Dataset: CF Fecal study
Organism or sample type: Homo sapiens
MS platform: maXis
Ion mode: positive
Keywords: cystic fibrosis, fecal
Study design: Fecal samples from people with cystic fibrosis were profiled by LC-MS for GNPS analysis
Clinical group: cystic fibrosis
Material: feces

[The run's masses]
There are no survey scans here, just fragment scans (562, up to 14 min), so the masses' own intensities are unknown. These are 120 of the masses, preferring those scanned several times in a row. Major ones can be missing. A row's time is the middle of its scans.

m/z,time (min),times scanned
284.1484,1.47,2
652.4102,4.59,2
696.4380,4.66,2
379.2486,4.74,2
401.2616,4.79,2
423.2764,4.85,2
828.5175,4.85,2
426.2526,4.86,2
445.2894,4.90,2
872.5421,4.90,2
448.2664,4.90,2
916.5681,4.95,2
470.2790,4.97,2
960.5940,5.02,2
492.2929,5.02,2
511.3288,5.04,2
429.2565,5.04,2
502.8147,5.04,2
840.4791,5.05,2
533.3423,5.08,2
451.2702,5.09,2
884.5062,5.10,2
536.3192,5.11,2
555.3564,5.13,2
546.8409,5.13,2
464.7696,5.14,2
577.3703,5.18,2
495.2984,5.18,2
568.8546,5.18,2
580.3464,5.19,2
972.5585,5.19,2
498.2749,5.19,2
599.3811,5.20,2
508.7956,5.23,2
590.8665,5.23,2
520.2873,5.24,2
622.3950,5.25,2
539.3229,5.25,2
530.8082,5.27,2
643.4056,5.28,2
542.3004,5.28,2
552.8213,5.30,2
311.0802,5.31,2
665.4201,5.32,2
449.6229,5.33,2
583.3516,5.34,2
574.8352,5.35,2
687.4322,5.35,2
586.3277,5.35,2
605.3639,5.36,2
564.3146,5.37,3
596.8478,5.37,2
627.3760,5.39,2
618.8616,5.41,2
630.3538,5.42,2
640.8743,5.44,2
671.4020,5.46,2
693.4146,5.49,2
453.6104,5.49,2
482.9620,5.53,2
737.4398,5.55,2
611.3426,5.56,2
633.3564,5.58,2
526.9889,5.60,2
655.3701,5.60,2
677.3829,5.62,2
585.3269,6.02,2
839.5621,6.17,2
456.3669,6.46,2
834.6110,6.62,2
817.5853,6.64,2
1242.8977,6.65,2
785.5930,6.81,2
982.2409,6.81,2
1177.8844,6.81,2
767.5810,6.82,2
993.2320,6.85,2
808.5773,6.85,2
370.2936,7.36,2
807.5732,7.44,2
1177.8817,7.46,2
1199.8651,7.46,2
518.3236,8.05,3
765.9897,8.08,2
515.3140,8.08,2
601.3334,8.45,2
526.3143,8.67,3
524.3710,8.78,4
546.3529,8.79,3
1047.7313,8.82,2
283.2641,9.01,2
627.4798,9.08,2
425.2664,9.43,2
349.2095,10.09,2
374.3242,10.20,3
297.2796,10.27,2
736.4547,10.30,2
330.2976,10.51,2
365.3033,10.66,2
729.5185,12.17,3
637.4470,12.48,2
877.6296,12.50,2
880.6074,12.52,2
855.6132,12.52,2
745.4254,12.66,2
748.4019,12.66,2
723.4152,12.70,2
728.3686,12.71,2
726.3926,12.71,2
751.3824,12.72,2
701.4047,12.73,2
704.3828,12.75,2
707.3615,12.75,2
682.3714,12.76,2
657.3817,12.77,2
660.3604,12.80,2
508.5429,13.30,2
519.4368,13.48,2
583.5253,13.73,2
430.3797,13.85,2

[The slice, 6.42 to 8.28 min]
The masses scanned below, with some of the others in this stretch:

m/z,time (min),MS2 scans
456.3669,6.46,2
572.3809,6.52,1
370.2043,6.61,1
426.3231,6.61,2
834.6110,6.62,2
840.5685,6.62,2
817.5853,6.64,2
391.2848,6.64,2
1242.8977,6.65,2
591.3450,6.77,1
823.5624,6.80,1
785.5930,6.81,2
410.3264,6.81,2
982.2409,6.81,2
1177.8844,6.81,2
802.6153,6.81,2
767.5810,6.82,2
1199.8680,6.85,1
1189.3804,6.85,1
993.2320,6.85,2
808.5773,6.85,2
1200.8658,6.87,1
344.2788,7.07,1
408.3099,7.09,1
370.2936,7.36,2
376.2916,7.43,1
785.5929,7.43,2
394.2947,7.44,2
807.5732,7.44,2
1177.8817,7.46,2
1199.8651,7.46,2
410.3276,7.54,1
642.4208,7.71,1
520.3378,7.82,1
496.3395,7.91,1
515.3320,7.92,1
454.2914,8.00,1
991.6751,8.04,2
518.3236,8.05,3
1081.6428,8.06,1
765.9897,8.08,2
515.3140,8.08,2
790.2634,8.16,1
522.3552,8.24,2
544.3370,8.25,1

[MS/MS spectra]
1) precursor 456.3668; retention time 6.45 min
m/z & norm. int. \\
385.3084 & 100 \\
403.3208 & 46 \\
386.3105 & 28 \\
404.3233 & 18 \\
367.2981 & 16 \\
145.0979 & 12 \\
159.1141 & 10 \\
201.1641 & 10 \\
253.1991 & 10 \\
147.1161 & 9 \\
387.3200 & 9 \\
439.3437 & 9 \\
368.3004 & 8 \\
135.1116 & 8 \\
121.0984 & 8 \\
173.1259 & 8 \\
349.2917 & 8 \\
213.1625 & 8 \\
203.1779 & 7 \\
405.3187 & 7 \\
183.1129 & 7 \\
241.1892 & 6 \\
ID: Assigned ions: 439.3437 C26H47O5+, 403.3208 C26H43O3+, 385.3084 C26H41O2+, 367.2981 C26H39O+, 201.1641 C15H21+, 147.1161 C11H15+. [M+NH4]+ of C26H46O5; a weak lead is CC(O)C(O)CCC(C)C1CCC2C3C(O)CC4CC(O)CCC4(C)C3CC(O)C12C or something close to it.
Candidates for C26H46O5 [M+NH4]+, with the chance of each:
CC(O)C(O)CCC(C)C1CCC2C3C(O)CC4CC(O)CCC4(C)C3CC(O)C12C 26%
CC(CCC(O)CCO)C1CCC2C3C(O)CC4CC(O)CCC4(C)C3CC(O)C12C 15%
none of these 59%

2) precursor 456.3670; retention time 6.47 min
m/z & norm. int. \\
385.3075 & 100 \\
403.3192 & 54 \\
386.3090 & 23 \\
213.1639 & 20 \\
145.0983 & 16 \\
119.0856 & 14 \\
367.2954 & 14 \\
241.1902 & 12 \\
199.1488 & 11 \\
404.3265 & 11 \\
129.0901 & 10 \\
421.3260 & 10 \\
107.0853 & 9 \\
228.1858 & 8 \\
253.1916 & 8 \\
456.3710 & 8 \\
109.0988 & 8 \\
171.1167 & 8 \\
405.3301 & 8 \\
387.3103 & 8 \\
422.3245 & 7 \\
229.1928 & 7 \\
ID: Peaks explained: 403.3192 C26H43O3+, 385.3075 C26H41O2+, 367.2954 C26H39O+, 213.1639 C16H21+, 199.1488 C15H19+, 119.0856 C9H11+. C26H50NO5+; most likely C26H46O5 as [M+NH4]+. No structure assigned.
Candidates for C26H46O5 [M+NH4]+, with the chance of each:
CC(O)C(O)CCC(C)C1CCC2C3C(O)CC4CC(O)CCC4(C)C3CC(O)C12C 19%
CC(CCC(O)CCO)C1CCC2C3C(O)CC4CC(O)CCC4(C)C3CC(O)C12C 10%
CC(CCCC(O)CO)C1CCC2C3C(O)CC4CC(O)CCC4(C)C3CC(O)C12C (in silico) 8%
none of these 63%

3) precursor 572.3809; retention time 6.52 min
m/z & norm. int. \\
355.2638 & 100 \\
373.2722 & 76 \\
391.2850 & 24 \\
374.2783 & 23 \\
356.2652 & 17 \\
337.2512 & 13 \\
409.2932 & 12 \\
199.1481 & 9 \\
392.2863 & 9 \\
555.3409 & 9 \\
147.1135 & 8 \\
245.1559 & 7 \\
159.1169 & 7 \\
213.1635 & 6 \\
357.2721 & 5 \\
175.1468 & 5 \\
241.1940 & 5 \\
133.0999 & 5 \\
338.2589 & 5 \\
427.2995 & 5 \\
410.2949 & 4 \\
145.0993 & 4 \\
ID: C30H54NO9+; most likely C30H50O9 as [M+NH4]+. No structure assigned. Some main peaks are unassigned, so the spectrum may be mixed.

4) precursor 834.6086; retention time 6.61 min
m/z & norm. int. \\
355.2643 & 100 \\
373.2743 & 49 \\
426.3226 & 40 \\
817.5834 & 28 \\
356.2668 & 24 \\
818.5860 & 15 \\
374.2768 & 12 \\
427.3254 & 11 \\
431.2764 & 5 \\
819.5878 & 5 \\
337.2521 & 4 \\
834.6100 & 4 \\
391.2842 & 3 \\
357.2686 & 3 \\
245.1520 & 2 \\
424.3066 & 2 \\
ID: Fragment formulas: 817.5834 C48H81O10+, 426.3226 C24H44NO5+, 373.2743 C24H37O3+, 355.2643 C24H35O2+. Ion formula C48H84NO10+; adduct and structure open.

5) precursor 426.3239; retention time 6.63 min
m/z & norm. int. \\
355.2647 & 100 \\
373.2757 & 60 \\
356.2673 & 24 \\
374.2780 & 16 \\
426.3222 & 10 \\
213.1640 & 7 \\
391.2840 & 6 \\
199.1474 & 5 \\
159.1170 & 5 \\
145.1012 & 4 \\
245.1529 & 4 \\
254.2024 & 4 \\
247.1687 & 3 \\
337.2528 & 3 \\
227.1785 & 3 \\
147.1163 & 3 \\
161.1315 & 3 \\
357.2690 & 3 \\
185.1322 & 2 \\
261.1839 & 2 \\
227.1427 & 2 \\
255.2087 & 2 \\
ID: Assigned ions: 373.2757 C24H37O3+, 355.2647 C24H35O2+, 213.1640 C16H21+. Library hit: cholic acid; C24H40O5; [M+NH4]+; CC(CCC(=O)O)C1CCC2C3C(O)CC4CC(O)CCC4(C)C3CC(O)C12C.

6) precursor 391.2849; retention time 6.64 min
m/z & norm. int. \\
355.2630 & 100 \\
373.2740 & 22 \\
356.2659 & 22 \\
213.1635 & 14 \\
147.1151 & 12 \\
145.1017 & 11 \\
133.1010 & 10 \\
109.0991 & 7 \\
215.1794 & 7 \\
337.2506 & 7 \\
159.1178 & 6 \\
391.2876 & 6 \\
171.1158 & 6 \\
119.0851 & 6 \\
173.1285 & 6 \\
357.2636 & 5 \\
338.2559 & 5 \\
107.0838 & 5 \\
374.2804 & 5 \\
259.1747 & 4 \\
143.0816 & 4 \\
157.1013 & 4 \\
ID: Appears at about the same time as scan 5, and the two masses fit one molecule, C24H40O5, as [M+NH4]+ there and [M+H-H2O]+ here. The ion is then C24H39O4+.

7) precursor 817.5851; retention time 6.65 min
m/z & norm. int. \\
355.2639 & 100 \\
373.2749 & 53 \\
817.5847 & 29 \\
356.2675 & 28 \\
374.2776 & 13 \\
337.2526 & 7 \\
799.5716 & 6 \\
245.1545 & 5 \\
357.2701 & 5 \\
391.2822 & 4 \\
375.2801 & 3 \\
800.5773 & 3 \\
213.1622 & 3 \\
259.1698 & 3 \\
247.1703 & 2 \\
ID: Appears at about the same time as scan 5, and the two masses fit one molecule, C24H40O5, as [M+NH4]+ there and [2M+H]+ here. So this ion is probably C48H81O10+.

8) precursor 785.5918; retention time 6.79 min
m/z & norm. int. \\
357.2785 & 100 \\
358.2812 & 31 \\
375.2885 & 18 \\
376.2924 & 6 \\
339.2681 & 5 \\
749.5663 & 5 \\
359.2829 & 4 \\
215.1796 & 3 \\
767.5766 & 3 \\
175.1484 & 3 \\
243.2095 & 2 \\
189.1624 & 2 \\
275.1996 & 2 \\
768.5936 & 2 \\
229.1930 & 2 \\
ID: Peaks explained: 749.5663 C48H77O6+, 375.2885 C24H39O3+, 357.2785 C24H37O2+, 339.2681 C24H35O+. Ion formula C48H81O8+; adduct and structure open.

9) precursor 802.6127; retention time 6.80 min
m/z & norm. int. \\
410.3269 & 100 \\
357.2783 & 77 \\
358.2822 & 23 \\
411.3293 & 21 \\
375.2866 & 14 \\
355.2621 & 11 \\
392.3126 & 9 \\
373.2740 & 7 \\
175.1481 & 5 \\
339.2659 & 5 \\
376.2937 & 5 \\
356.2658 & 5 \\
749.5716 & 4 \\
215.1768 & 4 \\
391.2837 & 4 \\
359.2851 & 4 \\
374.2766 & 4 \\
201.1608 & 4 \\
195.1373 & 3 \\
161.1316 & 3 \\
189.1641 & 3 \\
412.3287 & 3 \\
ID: [2M+NH4]+ of C24H40O4; a weak lead is Hyodeoxycholic acid, CC(CCC(=O)O)C1CCC2C3CC(O)C4CC(O)CCC4(C)C3CCC12C or something close to it. This ion alone may not settle the call.

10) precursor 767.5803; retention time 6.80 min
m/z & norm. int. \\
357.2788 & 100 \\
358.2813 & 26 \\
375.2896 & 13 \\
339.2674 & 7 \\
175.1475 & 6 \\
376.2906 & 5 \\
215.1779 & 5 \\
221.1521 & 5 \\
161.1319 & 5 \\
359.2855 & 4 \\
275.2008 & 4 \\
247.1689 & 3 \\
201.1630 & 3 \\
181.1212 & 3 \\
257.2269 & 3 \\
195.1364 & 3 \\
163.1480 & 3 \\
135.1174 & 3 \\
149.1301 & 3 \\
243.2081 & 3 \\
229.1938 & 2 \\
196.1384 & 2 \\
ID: Fragment formulas: 375.2896 C24H39O3+, 357.2788 C24H37O2+, 339.2674 C24H35O+. C48H79O7+; most likely C48H78O7 as [M+H]+. No structure assigned.
Candidates for C48H78O7 [M+H]+, with the chance of each:
CC(CCC(=O)OC1CCC2(C)C(C1)CC(O)C1C2CCC2(C)C(C(C)CCC(=O)O)CCC12)C1CCC2C3C(O)CC4CC(O)CCC4(C)C3CCC12C 12%
CC(CCC(=O)OC1CCC2(C)C(CCC3C2CC(O)C2(C)C(C(C)CCC(=O)O)CCC32)C1)C1CCC2C3CCC4CC(O)CCC4(C)C3CC(O)C12C 8%
CC(CCC(=O)O)C1CCC2C3C(O)CC4CC(OC(=O)CCC(C)C5CCC6C7CCC8CC(O)CCC8(C)C7CC(O)C56C)CCC4(C)C3CCC12C 3%
CC(CCC(=O)OC1CCC2(C)C(C1)CC(O)C1C2CCC2(C)C(C(C)CCC(=O)O)CCC12)C1CCC2C3CC(O)C4CC(O)CCC4(C)C3CCC12C 3%
CC(CCC(=O)OC1CC2CC(O)CCC2(C)C2CCC3(C)C(C(C)CCC(=O)O)CCC3C12)C1CCC2C3C(O)CC4CC(O)CCC4(C)C3CCC12C 3%
none of these 71%

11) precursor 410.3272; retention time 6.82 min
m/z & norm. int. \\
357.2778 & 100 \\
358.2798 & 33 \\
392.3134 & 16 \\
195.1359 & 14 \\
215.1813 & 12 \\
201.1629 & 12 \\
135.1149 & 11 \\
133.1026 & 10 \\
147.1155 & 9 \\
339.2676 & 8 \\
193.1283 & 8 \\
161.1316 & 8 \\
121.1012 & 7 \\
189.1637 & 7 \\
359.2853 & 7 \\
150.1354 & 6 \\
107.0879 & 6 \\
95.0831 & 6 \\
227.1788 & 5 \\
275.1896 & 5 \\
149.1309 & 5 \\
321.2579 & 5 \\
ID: Elutes with scan 9, and together they fit one molecule, C24H40O4, as [2M+NH4]+ there and [M+NH4]+ here. So this ion is probably C24H44NO4+.
Candidates for C24H40O4 [M+NH4]+, with the chance of each:
Deoxycholic acid, CC(CCC(=O)O)C1CCC2C3CCC4CC(O)CCC4(C)C3CC(O)C12C 20%
Hyodeoxycholic acid, CC(CCC(=O)O)C1CCC2C3CC(O)C4CC(O)CCC4(C)C3CCC12C 15%
ChenoDeoxyCholic acid, CC(CCC(=O)O)C1CCC2C3C(O)CC4CC(O)CCC4(C)C3CCC12C 11%
CC(CCC(=O)O)C1CCC2C3CCC4CC(O)CCC4(C)C3C(O)CC12C 7%
1beta,3alpha-Dihydroxy-5beta-cholan-24-oic Acid, CC(CCC(=O)O)C1CCC2C3CCC4CC(O)CC(O)C4(C)C3CCC12C 4%
none of these 43%

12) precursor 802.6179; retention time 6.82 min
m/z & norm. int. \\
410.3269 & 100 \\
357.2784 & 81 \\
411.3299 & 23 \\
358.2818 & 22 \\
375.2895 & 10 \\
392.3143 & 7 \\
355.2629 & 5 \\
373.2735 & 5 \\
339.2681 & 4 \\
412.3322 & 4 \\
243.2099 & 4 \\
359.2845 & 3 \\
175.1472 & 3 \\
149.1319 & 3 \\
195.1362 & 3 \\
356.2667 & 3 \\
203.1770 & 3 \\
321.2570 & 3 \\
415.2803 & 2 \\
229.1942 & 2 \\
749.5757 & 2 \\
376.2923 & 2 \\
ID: Likely ChenoDeoxyCholic acid, CC(CCC(=O)O)C1CCC2C3C(O)CC4CC(O)CCC4(C)C3CCC12C or a close isomer (C24H40O4, [2M+NH4]+). Likely class: Steroids and steroid derivatives. This ion alone may not settle the call.

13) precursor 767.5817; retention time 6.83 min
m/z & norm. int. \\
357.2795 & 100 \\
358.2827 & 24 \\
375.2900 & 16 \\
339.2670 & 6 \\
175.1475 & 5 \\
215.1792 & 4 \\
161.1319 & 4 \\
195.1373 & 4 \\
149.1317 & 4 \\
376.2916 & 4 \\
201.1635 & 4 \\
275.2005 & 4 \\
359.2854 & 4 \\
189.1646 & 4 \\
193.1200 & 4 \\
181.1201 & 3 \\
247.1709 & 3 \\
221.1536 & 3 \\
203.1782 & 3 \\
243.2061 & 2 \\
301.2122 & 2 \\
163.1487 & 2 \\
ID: Fragments: 375.2900 C24H39O3+, 357.2795 C24H37O2+, 339.2670 C24H35O+, 175.1475 C13H19+. C48H79O7+; most likely C48H78O7 as [M+H]+. No structure assigned. Likely class: Steroids and steroid derivatives.
Candidates for C48H78O7 [M+H]+, with the chance of each:
CC(CCC(=O)OC1CCC2(C)C(C1)CC(O)C1C2CCC2(C)C(C(C)CCC(=O)O)CCC12)C1CCC2C3C(O)CC4CC(O)CCC4(C)C3CCC12C 12%
CC(CCC(=O)OC1CCC2(C)C(CCC3C2CC(O)C2(C)C(C(C)CCC(=O)O)CCC32)C1)C1CCC2C3CCC4CC(O)CCC4(C)C3CC(O)C12C 8%
CC(CCC(=O)O)C1CCC2C3C(O)CC4CC(OC(=O)CCC(C)C5CCC6C7CCC8CC(O)CCC8(C)C7CC(O)C56C)CCC4(C)C3CCC12C 3%
CC(CCC(=O)OC1CCC2(C)C(C1)CC(O)C1C2CCC2(C)C(C(C)CCC(=O)O)CCC12)C1CCC2C3CC(O)C4CC(O)CCC4(C)C3CCC12C 3%
CC(CCC(=O)OC1CC2CC(O)CCC2(C)C2CCC3(C)C(C(C)CCC(=O)O)CCC3C12)C1CCC2C3C(O)CC4CC(O)CCC4(C)C3CCC12C 3%
none of these 71%

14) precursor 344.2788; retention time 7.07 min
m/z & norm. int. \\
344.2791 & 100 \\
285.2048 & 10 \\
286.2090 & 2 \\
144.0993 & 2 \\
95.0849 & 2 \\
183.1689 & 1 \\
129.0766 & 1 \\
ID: Losses from the precursor: C3H9N to 285.2048. Candidate ion formulas, none certain: C19H38NO4+ 0.23. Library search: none.

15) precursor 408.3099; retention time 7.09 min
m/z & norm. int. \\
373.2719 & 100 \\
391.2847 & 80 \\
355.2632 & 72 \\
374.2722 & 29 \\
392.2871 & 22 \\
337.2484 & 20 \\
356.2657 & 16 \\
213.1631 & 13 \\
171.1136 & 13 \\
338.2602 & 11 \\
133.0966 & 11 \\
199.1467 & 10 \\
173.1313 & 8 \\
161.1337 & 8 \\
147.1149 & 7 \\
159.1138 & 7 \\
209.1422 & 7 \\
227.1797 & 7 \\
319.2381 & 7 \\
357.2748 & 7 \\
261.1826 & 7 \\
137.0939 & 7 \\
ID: Losses from the precursor: NH3 to 391.2847, H2O + NH3 to 373.2719. Fragments: 391.2847 C24H39O4+, 373.2719 C24H37O3+. Likely 3a,7k-chenodeoxy-cholic-acid, CC(CCC(=O)O)C1CCC2C3C(=O)CC4CC(O)CCC4(C)C3CCC12C or a close isomer (C24H38O4, [M+NH4]+).
Candidates for C24H38O4 [M+NH4]+, with the chance of each:
3a,7k-chenodeoxy-cholic-acid, CC(CCC(=O)O)C1CCC2C3C(=O)CC4CC(O)CCC4(C)C3CCC12C 47%
CC(CCC(=O)O)C1CCC2C3CC(=O)C4CC(O)CCC4(C)C3CCC12C 16%
3beta-Hydroxy-11-oxo-5beta-cholan-24-oic Acid, CC(CCC(=O)O)C1CCC2C3CCC4CC(O)CCC4(C)C3C(=O)CC12C 15%
12alpha-hydroxy-3-oxo-5beta-cholan-24-oate, CC(CCC(=O)O)C1CCC2C3CCC4CC(=O)CCC4(C)C3CC(O)C12C 8%
none of these 14%

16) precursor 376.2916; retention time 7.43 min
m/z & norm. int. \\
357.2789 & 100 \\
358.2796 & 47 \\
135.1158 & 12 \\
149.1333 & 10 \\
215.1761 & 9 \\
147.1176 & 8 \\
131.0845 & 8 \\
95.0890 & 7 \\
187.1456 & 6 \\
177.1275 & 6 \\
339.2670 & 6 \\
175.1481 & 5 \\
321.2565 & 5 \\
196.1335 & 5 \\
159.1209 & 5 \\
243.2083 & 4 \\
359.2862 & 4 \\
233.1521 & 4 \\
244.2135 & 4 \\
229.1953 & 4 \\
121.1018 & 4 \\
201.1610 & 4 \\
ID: Small ions: 149.1333 C11H17+, 147.1176 C11H15+. No confident formula. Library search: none.

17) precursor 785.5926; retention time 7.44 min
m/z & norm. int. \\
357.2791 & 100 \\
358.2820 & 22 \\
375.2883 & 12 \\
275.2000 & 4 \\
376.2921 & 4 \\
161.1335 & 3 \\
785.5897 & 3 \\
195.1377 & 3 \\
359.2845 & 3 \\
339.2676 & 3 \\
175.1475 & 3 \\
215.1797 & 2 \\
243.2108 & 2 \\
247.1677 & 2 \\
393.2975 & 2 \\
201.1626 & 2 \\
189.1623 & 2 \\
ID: Peaks explained: 375.2883 C24H39O3+, 357.2791 C24H37O2+. Ion formula C48H81O8+; adduct and structure open.

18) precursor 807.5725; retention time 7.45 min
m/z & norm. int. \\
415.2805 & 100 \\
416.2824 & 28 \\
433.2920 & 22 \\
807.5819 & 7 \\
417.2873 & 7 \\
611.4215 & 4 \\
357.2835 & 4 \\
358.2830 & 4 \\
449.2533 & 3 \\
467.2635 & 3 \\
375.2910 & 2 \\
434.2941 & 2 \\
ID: Ion formula C48H80NaO8+; adduct and structure open.

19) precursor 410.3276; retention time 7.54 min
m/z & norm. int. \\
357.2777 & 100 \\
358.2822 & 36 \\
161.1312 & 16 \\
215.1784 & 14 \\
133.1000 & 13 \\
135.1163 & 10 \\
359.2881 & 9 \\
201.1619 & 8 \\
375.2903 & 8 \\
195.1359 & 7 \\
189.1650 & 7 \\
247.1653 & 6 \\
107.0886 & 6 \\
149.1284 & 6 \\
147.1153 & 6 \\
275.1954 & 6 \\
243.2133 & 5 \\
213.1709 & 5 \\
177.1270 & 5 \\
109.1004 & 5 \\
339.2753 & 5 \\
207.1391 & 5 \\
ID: Peaks explained: 357.2777 C24H37O2+, 215.1784 C16H23+, 161.1312 C12H17+. Likely Deoxycholic acid, CC(CCC(=O)O)C1CCC2C3CCC4CC(O)CCC4(C)C3CC(O)C12C or a close isomer (C24H40O4, [M+NH4]+).
Candidates for C24H40O4 [M+NH4]+, with the chance of each:
Deoxycholic acid, CC(CCC(=O)O)C1CCC2C3CCC4CC(O)CCC4(C)C3CC(O)C12C 39%
Hyodeoxycholic acid, CC(CCC(=O)O)C1CCC2C3CC(O)C4CC(O)CCC4(C)C3CCC12C 8%
ChenoDeoxyCholic acid, CC(CCC(=O)O)C1CCC2C3C(O)CC4CC(O)CCC4(C)C3CCC12C 8%
CC(CCC(=O)O)C1CCC2C3CCC4CC(O)CCC4(C)C3C(O)CC12C 4%
11beta,12beta-Dihydroxy-5beta-cholan-24-oic Acid, CC(CCC(=O)O)C1CCC2C3CCC4CCCCC4(C)C3C(O)C(O)C12C 4%
none of these 37%

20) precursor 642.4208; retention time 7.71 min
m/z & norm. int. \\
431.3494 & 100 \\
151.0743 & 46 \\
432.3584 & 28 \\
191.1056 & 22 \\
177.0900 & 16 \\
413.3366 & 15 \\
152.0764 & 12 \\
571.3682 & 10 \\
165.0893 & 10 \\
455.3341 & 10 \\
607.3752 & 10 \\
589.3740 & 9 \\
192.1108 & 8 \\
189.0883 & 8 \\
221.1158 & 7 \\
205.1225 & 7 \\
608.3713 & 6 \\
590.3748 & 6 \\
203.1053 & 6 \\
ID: Assigned ions: 431.3494 C28H47O3+, 151.0743 C9H11O2+. C34H60NO10+; most likely C34H56O10 as [M+NH4]+. No structure assigned.

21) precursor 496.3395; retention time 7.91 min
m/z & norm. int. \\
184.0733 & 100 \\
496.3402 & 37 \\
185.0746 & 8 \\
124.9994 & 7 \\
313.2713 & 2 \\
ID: Assigned product ions: 184.0733 C5H15NO4P+, 124.9994 C2H6O4P+. Ion formula C24H51NO7P+; adduct and structure open.

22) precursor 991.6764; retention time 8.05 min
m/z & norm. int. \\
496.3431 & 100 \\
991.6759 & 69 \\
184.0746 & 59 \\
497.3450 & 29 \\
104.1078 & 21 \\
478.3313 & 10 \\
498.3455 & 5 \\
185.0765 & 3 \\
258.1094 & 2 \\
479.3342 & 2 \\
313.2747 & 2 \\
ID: Ion formula C48H101N2O14P2+; adduct and structure open.

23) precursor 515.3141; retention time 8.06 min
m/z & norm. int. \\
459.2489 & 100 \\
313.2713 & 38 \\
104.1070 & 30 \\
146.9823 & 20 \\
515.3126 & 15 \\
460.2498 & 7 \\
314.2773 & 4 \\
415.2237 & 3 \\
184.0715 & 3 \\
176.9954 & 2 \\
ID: Losses from the precursor: C4H8 to 459.2489. Small ions: 104.1070 C5H14NO+. Often a marker: 104.1070 (choline); isomers are possible. No confident formula. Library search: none.

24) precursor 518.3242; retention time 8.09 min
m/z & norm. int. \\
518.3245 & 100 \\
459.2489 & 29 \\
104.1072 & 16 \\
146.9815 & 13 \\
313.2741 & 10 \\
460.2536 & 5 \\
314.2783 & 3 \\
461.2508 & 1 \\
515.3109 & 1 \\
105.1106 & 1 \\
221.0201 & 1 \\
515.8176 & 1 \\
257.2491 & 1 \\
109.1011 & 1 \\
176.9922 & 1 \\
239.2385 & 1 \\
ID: Assigned ions: 459.2489 C21H41NaO7P+, 313.2741 C19H37O3+, 146.9815 C2H5NaO4P+, 104.1072 C5H14NO+. Ion formula C24H50NNaO7P+; adduct and structure open. Likely class: Glycerophospholipids.

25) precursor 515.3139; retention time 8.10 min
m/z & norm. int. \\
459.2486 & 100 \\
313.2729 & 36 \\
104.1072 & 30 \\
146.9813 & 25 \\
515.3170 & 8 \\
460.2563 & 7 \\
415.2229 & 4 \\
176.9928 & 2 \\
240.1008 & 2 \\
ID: Losses from the precursor: C4H8 to 459.2486. Small ions: 104.1072 C5H14NO+. Often a marker: 104.1072 (choline); isomers are possible. No confident formula. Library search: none.

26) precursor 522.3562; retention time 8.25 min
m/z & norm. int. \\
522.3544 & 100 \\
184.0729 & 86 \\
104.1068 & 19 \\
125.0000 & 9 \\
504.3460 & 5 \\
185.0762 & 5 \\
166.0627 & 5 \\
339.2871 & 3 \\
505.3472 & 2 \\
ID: Peaks explained: 184.0729 C5H15NO4P+, 125.0000 C2H6O4P+, 104.1068 C5H14NO+. Level 3: LPC 18:1 | C26H52NO7P | [M+H]+. The chain is known only by its carbons and double bonds.

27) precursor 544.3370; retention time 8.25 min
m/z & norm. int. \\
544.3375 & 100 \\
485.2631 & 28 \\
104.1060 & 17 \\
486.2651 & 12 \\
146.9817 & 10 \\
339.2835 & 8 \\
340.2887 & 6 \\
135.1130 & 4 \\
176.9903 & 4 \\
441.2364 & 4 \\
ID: Elutes with scan 26, and together they fit one molecule, C26H52NO7P, as [M+H]+ there and [M+Na]+ here. The ion is then C26H52NNaO7P+.

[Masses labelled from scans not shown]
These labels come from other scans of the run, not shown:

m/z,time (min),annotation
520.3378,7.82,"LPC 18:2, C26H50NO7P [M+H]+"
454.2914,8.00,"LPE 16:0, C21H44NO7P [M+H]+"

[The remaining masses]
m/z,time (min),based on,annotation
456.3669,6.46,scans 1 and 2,"tentatively CC(O)C(O)CCC(C)C1CCC2C3C(O)CC4CC(O)CCC4(C)C3CC(O)C12C or an isomer, C26H46O5 [M+NH4]+"
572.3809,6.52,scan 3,probably C30H50O9 [M+NH4]+ (the spectrum may be mixed)
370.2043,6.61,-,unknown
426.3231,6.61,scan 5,"putatively cholic acid, C24H40O5 [M+NH4]+"
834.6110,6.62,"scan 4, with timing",probably [2M+NH4]+ of the molecule that gives 426.3231 (putatively cholic acid)
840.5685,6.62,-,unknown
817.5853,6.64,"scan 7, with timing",probably [2M+H]+ of the molecule that gives 426.3231 (putatively cholic acid)
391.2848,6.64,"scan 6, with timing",probably [M+H-H2O]+ of the molecule that gives 426.3231 (putatively cholic acid)
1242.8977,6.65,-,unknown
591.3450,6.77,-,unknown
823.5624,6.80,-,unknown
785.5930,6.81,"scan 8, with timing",probably [2M+H]+ of the molecule that gives 802.6153 (likely ChenoDeoxyCholic acid or an isomer)
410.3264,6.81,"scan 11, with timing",probably [M+NH4]+ of the molecule that gives 802.6153 (likely ChenoDeoxyCholic acid or an isomer)
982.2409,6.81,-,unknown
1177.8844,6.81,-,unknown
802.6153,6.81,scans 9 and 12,"likely ChenoDeoxyCholic acid or an isomer, C24H40O4 [2M+NH4]+"
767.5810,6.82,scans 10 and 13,probably C48H78O7 [M+H]+
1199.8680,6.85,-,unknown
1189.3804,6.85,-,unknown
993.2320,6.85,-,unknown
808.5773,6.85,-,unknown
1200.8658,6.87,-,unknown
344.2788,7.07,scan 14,unknown
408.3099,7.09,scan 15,"likely 3a,7k-chenodeoxy-cholic-acid or an isomer, C24H38O4 [M+NH4]+"
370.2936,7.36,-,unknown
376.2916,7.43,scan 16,unknown
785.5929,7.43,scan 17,C48H81O8+
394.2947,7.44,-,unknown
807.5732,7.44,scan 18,C48H80NaO8+
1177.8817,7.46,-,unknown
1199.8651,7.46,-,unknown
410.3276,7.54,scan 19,"likely Deoxycholic acid or an isomer, C24H40O4 [M+NH4]+"
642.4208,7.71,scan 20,probably C34H56O10 [M+NH4]+
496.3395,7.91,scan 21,C24H51NO7P+
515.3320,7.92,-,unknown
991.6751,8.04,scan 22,C48H101N2O14P2+
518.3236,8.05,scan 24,C24H50NNaO7P+
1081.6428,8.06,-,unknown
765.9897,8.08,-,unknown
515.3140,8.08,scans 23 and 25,unknown
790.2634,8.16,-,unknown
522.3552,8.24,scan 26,"LPC 18:1, C26H52NO7P [M+H]+"
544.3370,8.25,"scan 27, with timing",probably [M+Na]+ of the molecule that gives 522.3552 (LPC 18:1)

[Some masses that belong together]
- At 6.61 min, 4 masses probably come from one molecule, putatively cholic acid (C24H40O5): 426.3231 [M+NH4]+, 391.2848 [M+H-H2O]+, 817.5853 [2M+H]+ and 834.6110 [2M+NH4]+.
- At 6.81 min, 3 masses probably come from one molecule, likely ChenoDeoxyCholic acid or an isomer (C24H40O4): 802.6153 [2M+NH4]+, 410.3264 [M+NH4]+ and 785.5930 [2M+H]+.
- At 8.24 min, 2 masses probably come from one molecule, LPC 18:1 (C26H52NO7P): 522.3552 [M+H]+ and 544.3370 [M+Na]+.